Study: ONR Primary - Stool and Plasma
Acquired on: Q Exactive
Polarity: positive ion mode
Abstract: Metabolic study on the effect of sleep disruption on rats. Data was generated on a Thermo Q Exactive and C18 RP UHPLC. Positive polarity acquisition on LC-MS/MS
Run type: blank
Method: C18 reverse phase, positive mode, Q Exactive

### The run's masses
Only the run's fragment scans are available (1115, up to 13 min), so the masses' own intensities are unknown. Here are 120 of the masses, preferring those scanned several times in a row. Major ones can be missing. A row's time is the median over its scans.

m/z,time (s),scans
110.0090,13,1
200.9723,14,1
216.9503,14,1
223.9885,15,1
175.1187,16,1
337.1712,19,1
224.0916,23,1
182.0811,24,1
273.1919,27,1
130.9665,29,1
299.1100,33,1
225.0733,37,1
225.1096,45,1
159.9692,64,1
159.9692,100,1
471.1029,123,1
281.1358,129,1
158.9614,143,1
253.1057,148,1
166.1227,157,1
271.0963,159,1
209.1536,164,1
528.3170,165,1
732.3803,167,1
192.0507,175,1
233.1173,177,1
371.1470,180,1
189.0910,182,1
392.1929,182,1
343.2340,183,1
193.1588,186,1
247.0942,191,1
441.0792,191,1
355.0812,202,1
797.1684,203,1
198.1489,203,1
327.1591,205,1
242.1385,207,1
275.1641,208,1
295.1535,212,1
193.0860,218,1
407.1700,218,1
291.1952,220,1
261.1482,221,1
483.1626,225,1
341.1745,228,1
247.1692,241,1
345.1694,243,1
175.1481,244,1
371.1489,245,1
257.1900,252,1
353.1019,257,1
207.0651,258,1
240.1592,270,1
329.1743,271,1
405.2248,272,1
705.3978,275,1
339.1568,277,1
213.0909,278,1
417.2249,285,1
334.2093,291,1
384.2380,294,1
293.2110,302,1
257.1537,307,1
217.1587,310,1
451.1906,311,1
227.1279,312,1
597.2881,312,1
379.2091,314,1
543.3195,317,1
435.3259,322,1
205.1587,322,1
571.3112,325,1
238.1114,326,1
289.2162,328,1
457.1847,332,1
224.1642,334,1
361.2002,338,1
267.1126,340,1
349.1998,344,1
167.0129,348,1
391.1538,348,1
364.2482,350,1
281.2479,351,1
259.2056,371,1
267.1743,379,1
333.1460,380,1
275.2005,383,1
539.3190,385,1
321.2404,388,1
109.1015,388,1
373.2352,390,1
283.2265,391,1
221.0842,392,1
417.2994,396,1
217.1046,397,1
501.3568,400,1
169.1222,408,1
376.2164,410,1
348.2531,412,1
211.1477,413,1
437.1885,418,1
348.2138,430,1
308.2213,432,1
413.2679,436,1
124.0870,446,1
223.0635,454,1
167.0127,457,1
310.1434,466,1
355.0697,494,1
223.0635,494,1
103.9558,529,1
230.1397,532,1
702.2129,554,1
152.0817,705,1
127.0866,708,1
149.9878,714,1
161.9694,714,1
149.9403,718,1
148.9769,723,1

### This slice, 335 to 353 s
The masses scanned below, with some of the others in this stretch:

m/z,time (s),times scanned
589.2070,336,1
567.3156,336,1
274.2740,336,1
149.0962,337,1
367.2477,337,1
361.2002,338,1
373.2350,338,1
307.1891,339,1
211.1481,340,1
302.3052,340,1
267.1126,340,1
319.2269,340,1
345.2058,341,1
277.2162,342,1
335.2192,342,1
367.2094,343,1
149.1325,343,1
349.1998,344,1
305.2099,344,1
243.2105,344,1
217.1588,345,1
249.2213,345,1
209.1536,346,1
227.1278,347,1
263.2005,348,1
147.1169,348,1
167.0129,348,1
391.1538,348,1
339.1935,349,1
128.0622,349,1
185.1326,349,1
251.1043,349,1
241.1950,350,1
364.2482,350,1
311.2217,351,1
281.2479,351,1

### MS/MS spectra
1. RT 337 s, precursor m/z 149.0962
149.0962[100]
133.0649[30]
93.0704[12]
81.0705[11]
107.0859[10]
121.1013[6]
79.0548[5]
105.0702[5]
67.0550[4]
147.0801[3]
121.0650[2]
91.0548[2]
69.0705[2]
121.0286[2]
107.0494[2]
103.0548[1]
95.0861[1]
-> Composition C10H13O+; not identified further. Estimated probability 1.00.
Assigned peaks:
  67.0550: C5H7+ loss of C5H6O
  69.0705: C5H9+ loss of C5H4O
  79.0548: C6H7+ loss of C4H6O
  81.0705: C6H9+ loss of C4H4O
  91.0548: C7H7+ loss of C3H6O
  93.0704: C7H9+ loss of C3H4O
  95.0861: C7H11+ loss of C3H2O
  103.0548: C8H7+ loss of C2H6O
  105.0702: C8H9+ loss of C2H4O
  107.0494: C7H7O+ loss of C3H6
  107.0859: C8H11+ loss of C2H2O
  121.0650: C8H9O+ loss of C2H4
  121.1013: C9H13+ loss of CO
  133.0649: C9H9O+ loss of CH4
  149.0962: C10H13O+ precursor

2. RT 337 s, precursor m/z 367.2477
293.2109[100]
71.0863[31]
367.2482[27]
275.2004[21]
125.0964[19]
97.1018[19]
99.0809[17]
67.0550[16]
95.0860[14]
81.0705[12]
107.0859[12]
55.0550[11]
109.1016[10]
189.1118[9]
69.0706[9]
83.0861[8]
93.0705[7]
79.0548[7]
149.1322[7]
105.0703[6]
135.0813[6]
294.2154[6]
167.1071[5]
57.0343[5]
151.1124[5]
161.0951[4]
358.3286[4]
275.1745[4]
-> Composition C21H35O5+; not identified further. Estimated probability 0.96.
Assigned peaks:
  55.0550: C4H7+
  57.0343: C3H5O+
  67.0550: C5H7+
  69.0706: C5H9+
  71.0863: C5H11+
  79.0548: C6H7+
  81.0705: C6H9+
  83.0861: C6H11+
  93.0705: C7H9+
  95.0860: C7H11+
  97.1018: C7H13+
  99.0809: C6H11O+
  105.0703: C8H9+
  107.0859: C8H11+
  109.1016: C8H13+
  125.0964: C8H13O+
  135.0813: C9H11O+
  149.1322: C11H17+
  151.1124: C10H15O+
  167.1071: C10H15O2+
  189.1118: C9H17O4+
  275.2004: C18H27O2+ loss of C3H8O3
  293.2109: C18H29O3+ loss of C3H6O2
  367.2482: C21H35O5+ precursor

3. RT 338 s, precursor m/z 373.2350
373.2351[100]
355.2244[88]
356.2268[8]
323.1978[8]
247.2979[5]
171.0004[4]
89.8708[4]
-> Ion C21H34NaO4+, likely [M+Na]+ of C21H34O4; structure open. Estimated probability 0.96.
Assigned peaks:
  355.2244: C21H32NaO3+ loss of H2O
  373.2351: C21H34NaO4+ precursor

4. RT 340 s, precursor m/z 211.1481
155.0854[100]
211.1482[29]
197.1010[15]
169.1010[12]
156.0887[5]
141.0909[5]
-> Composition C16H19+; not identified further. Estimated probability 0.99.
Assigned peaks:
  155.0854: C12H11+ loss of C4H8
  169.1010: C13H13+ loss of C3H6
  211.1482: C16H19+ precursor

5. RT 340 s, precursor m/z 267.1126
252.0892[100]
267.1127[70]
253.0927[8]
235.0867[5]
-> Tentatively 1,4-bis(methylamino)anthracene-9,10-dione, CNc1ccc(NC)c2c1C(=O)c1ccccc1C2=O (C16H14N2O2, [M+H]+). Estimated probability 0.62.
Possible structures for C16H14N2O2 [M+H]+ (probability):
  0.62 1,4-bis(methylamino)anthracene-9,10-dione, CNc1ccc(NC)c2c1C(=O)c1ccccc1C2=O
  0.38 something else
Assigned peaks:
  235.0867: C15H11N2O+ loss of CH4O
  252.0892: C15H12N2O2+•
  267.1127: C16H15N2O2+ precursor

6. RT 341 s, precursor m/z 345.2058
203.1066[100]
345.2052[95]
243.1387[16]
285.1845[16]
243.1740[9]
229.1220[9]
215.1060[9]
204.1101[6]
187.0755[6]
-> Ion C21H29O4+, likely [M+H]+ of C21H28O4; structure open. Estimated probability 0.99.
Possible structures for C21H28O4 [M+H]+ (probability):
  0.13 COC(=O)C1(C)CCCC2(C)c3cc(O)c(C(C)C)cc3C(=O)CC12
  0.10 COC(=O)C1(C)CCCC2(C)c3cc(OC)c(C(C)=O)cc3CCC12
  0.05 COC(=O)C1(C)CCCC2(C)c3ccc(C(C)C)cc3OC(=O)CC12
  0.72 something else
Assigned peaks:
  187.0755: C12H11O2+
  203.1066: C13H15O2+
  229.1220: C15H17O2+
  243.1387: C16H19O2+
  243.1740: C17H23O+
  345.2052: C21H29O4+ precursor

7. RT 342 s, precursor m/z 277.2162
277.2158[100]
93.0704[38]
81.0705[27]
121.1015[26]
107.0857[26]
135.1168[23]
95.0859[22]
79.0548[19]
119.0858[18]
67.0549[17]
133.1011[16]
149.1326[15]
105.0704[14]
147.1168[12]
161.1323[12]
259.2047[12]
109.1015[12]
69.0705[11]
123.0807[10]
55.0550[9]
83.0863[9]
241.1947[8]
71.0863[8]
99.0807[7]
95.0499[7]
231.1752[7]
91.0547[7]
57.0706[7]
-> Composition C18H29O2+; not identified further. Estimated probability 1.00.
Assigned peaks:
  55.0550: C4H7+
  57.0706: C4H9+
  67.0549: C5H7+
  69.0705: C5H9+
  71.0863: C5H11+
  79.0548: C6H7+
  81.0705: C6H9+
  83.0863: C6H11+
  91.0547: C7H7+
  93.0704: C7H9+
  95.0499: C6H7O+
  95.0859: C7H11+
  99.0807: C6H11O+
  105.0704: C8H9+
  107.0857: C8H11+
  109.1015: C8H13+
  119.0858: C9H11+
  121.1015: C9H13+
  123.0807: C8H11O+
  133.1011: C10H13+
  135.1168: C10H15+
  147.1168: C11H15+
  149.1326: C11H17+
  161.1323: C12H17+
  231.1752: C16H23O+ loss of C2H6O
  241.1947: C18H25+ loss of 2 H2O
  277.2158: C18H29O2+ precursor

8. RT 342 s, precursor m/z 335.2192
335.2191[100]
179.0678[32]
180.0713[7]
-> Ion C18H32NaO4+, likely [M+Na]+ of C18H32O4; structure open. Estimated probability 0.98.
Assigned peaks:
  179.0678: C8H12NaO3+
  335.2191: C18H32NaO4+ precursor

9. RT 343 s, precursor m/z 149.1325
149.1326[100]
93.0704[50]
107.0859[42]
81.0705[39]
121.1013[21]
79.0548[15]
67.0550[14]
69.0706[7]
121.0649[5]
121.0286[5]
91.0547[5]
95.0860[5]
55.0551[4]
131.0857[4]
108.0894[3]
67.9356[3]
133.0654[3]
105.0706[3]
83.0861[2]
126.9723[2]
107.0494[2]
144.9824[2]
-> Composition C11H17+; not identified further. Estimated probability 1.00.
Assigned peaks:
  55.0551: C4H7+ loss of C7H10
  67.0550: C5H7+ loss of C6H10
  69.0706: C5H9+ loss of C6H8
  79.0548: C6H7+ loss of C5H10
  81.0705: C6H9+ loss of C5H8
  83.0861: C6H11+ loss of C5H6
  91.0547: C7H7+ loss of C4H10
  93.0704: C7H9+ loss of C4H8
  95.0860: C7H11+ loss of C4H6
  105.0706: C8H9+ loss of C3H8
  107.0859: C8H11+ loss of C3H6
  121.1013: C9H13+ loss of C2H4
  149.1326: C11H17+ precursor

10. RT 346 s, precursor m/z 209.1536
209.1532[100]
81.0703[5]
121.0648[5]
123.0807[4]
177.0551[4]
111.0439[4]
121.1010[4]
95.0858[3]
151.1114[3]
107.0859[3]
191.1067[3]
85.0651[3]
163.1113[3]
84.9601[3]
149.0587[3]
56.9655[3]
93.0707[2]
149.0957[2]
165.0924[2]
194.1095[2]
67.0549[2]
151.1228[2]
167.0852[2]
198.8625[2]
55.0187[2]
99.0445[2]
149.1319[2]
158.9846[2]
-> Composition C13H21O2+; not identified further. Estimated probability 0.99.
Possible structures for C13H20O2 [M+H]+ (probability):
  0.34 CC(=O)C=CC12OC1(C)CCCC2(C)C
  0.04 CC1CC=C2C(C)(C)CC(=O)CC2(C)O1
  0.62 something else
Assigned peaks:
  55.0187: C3H3O+
  67.0549: C5H7+
  81.0703: C6H9+
  85.0651: C5H9O+
  93.0707: C7H9+
  95.0858: C7H11+
  99.0445: C5H7O2+
  107.0859: C8H11+
  111.0439: C6H7O2+ loss of C7H14
  121.0648: C8H9O+ loss of C5H12O
  121.1010: C9H13+ loss of C4H8O2
  123.0807: C8H11O+ loss of C5H10O
  149.0957: C10H13O+ loss of C3H8O
  149.1319: C11H17+ loss of C2H4O2
  151.1114: C10H15O+ loss of C3H6O
  163.1113: C11H15O+ loss of C2H6O
  209.1532: C13H21O2+ precursor

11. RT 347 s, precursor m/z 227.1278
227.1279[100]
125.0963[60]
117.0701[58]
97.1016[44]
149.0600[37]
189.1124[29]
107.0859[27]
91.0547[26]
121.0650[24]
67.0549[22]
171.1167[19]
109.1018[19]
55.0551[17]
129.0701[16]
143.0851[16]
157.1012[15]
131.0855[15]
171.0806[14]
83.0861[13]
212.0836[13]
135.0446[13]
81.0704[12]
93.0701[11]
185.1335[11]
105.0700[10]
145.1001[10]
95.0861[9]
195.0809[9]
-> Composition C12H19O4+; not identified further. Estimated probability 0.93.
Assigned peaks:
  55.0551: C4H7+
  67.0549: C5H7+
  81.0704: C6H9+
  83.0861: C6H11+
  91.0547: C7H7+
  93.0701: C7H9+
  95.0861: C7H11+
  97.1016: C7H13+
  105.0700: C8H9+
  107.0859: C8H11+
  109.1018: C8H13+
  117.0701: C9H9+
  121.0650: C8H9O+
  125.0963: C8H13O+
  129.0701: C10H9+
  131.0855: C10H11+
  143.0851: C11H11+
  149.0600: C9H9O2+
  189.1124: C9H17O4+ loss of C3H2
  227.1279: C12H19O4+ precursor

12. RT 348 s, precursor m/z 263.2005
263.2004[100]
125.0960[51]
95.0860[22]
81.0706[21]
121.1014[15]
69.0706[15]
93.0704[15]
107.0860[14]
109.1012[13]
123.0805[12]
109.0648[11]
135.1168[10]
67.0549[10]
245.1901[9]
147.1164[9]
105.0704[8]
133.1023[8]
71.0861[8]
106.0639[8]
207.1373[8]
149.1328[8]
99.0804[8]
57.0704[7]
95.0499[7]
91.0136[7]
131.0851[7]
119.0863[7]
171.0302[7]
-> Composition C17H27O2+; not identified further. Estimated probability 0.99.
Assigned peaks:
  57.0704: C4H9+
  67.0549: C5H7+
  69.0706: C5H9+
  71.0861: C5H11+
  81.0706: C6H9+
  93.0704: C7H9+
  95.0499: C6H7O+
  95.0860: C7H11+
  99.0804: C6H11O+
  105.0704: C8H9+
  107.0860: C8H11+
  109.0648: C7H9O+
  109.1012: C8H13+
  119.0863: C9H11+
  121.1014: C9H13+
  123.0805: C8H11O+
  125.0960: C8H13O+
  131.0851: C10H11+
  133.1023: C10H13+
  135.1168: C10H15+
  147.1164: C11H15+
  149.1328: C11H17+
  245.1901: C17H25O+ loss of H2O
  263.2004: C17H27O2+ precursor

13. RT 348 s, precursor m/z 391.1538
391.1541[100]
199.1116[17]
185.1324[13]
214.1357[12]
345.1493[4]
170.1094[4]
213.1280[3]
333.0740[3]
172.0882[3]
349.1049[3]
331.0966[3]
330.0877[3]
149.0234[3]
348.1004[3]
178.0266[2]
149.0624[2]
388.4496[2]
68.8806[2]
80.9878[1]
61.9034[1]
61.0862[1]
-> Tentative composition C24H23O5+. Estimated probability 0.74.
Assigned peaks:
  149.0234: C8H5O3+
  170.1094: C13H14+•
  172.0882: C12H12O+•
  178.0266: C9H6O4+•
  185.1324: C14H17+
  199.1116: C14H15O+
  213.1280: C15H17O+
  214.1357: C15H18O+•
  331.0966: C21H15O4+ loss of C3H8O
  345.1493: C23H21O3+ loss of CH2O2
  348.1004: C21H16O5+•
  391.1541: C24H23O5+ precursor

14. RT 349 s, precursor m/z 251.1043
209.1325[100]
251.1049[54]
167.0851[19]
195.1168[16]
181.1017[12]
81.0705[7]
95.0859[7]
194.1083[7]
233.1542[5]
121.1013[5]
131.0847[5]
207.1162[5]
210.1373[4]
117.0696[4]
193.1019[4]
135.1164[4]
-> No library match. Formula: undetermined. Small ions: 121.1013 C9H13+, 95.0859 C7H11+, 81.0705 C6H9+.

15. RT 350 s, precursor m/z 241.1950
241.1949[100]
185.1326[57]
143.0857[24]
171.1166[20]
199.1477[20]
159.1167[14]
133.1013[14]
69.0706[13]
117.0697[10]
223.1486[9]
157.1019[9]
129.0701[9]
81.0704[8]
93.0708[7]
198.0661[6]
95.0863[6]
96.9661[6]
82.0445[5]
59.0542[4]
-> Composition C18H25+; not identified further. Estimated probability 0.96.
Assigned peaks:
  69.0706: C5H9+
  81.0704: C6H9+
  93.0708: C7H9+
  95.0863: C7H11+
  117.0697: C9H9+
  129.0701: C10H9+
  133.1013: C10H13+
  143.0857: C11H11+ loss of C7H14
  157.1019: C12H13+ loss of C6H12
  159.1167: C12H15+ loss of C6H10
  171.1166: C13H15+ loss of C5H10
  185.1326: C14H17+ loss of C4H8
  199.1477: C15H19+ loss of C3H6
  241.1949: C18H25+ precursor

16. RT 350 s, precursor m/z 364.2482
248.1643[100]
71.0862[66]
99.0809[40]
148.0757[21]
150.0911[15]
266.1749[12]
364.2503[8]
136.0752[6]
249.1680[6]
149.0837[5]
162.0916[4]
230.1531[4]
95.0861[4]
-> Composition C21H34NO4+; not identified further. Estimated probability 0.99.
Assigned peaks:
  71.0862: C5H11+
  95.0861: C7H11+
  99.0809: C6H11O+
  136.0752: C8H10NO+
  148.0757: C9H10NO+
  150.0911: C9H12NO+
  162.0916: C10H12NO+
  248.1643: C15H22NO2+
  266.1749: C15H24NO3+ loss of C6H10O
  364.2503: C21H34NO4+ precursor

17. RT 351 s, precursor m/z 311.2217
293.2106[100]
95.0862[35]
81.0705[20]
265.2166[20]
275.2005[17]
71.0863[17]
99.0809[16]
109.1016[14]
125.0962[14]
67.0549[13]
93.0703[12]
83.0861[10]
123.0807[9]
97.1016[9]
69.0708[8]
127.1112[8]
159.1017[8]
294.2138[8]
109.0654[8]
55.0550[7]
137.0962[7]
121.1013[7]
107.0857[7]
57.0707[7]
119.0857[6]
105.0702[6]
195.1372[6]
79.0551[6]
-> Composition C18H31O4+; not identified further. Estimated probability 1.00.
Assigned peaks:
  55.0550: C4H7+
  57.0707: C4H9+
  67.0549: C5H7+
  69.0708: C5H9+
  71.0863: C5H11+
  79.0551: C6H7+
  81.0705: C6H9+
  83.0861: C6H11+
  93.0703: C7H9+
  95.0862: C7H11+
  97.1016: C7H13+
  99.0809: C6H11O+
  105.0702: C8H9+
  107.0857: C8H11+
  109.0654: C7H9O+
  109.1016: C8H13+
  119.0857: C9H11+
  121.1013: C9H13+
  123.0807: C8H11O+
  125.0962: C8H13O+
  127.1112: C8H15O+
  137.0962: C9H13O+
  159.1017: C8H15O3+
  265.2166: C17H29O2+ loss of CH2O2
  275.2005: C18H27O2+ loss of 2 H2O

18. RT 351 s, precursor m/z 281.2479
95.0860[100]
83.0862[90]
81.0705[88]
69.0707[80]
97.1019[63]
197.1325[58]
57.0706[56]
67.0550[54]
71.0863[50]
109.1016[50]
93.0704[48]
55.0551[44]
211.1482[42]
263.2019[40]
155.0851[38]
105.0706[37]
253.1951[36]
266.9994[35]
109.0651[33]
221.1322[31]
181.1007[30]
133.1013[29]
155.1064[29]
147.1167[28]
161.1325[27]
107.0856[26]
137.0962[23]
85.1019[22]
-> Tentative composition C18H33O2+. This ion alone may not settle the call. Estimated probability 0.87.
Assigned peaks:
  55.0551: C4H7+
  57.0706: C4H9+
  67.0550: C5H7+
  69.0707: C5H9+
  71.0863: C5H11+
  81.0705: C6H9+
  83.0862: C6H11+
  85.1019: C6H13+
  93.0704: C7H9+
  95.0860: C7H11+
  97.1019: C7H13+
  105.0706: C8H9+
  107.0856: C8H11+
  109.0651: C7H9O+
  109.1016: C8H13+
  133.1013: C10H13+
  137.0962: C9H13O+
  147.1167: C11H15+
  155.1064: C9H15O2+

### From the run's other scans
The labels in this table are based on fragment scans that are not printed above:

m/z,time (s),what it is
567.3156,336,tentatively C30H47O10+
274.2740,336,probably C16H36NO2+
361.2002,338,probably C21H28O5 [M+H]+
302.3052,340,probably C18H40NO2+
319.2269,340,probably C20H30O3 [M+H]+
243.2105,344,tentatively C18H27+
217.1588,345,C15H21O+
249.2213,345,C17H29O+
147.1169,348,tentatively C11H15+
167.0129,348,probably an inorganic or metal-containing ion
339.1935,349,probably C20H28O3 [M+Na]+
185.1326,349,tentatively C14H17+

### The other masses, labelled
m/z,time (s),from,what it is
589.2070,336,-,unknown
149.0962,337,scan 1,C10H13O+
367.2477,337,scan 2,C21H35O5+
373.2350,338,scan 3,probably C21H34O4 [M+Na]+
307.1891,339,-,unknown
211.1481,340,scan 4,C16H19+
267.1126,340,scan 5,"tentatively 1,4-bis(methylamino)anthracene-9,10-dione, C16H14N2O2 [M+H]+, usually a lab contaminant"
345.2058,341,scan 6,probably C21H28O4 [M+H]+
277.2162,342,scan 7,C18H29O2+
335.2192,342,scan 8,probably C18H32O4 [M+Na]+
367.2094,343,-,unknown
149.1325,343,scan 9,C11H17+
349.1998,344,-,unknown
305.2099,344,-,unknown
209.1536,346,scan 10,C13H21O2+
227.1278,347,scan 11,C12H19O4+
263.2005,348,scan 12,C17H27O2+
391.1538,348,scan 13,tentatively C24H23O5+
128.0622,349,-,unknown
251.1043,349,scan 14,unknown
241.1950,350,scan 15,C18H25+
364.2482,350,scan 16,C21H34NO4+
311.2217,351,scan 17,C18H31O4+
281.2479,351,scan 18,tentatively C18H33O2+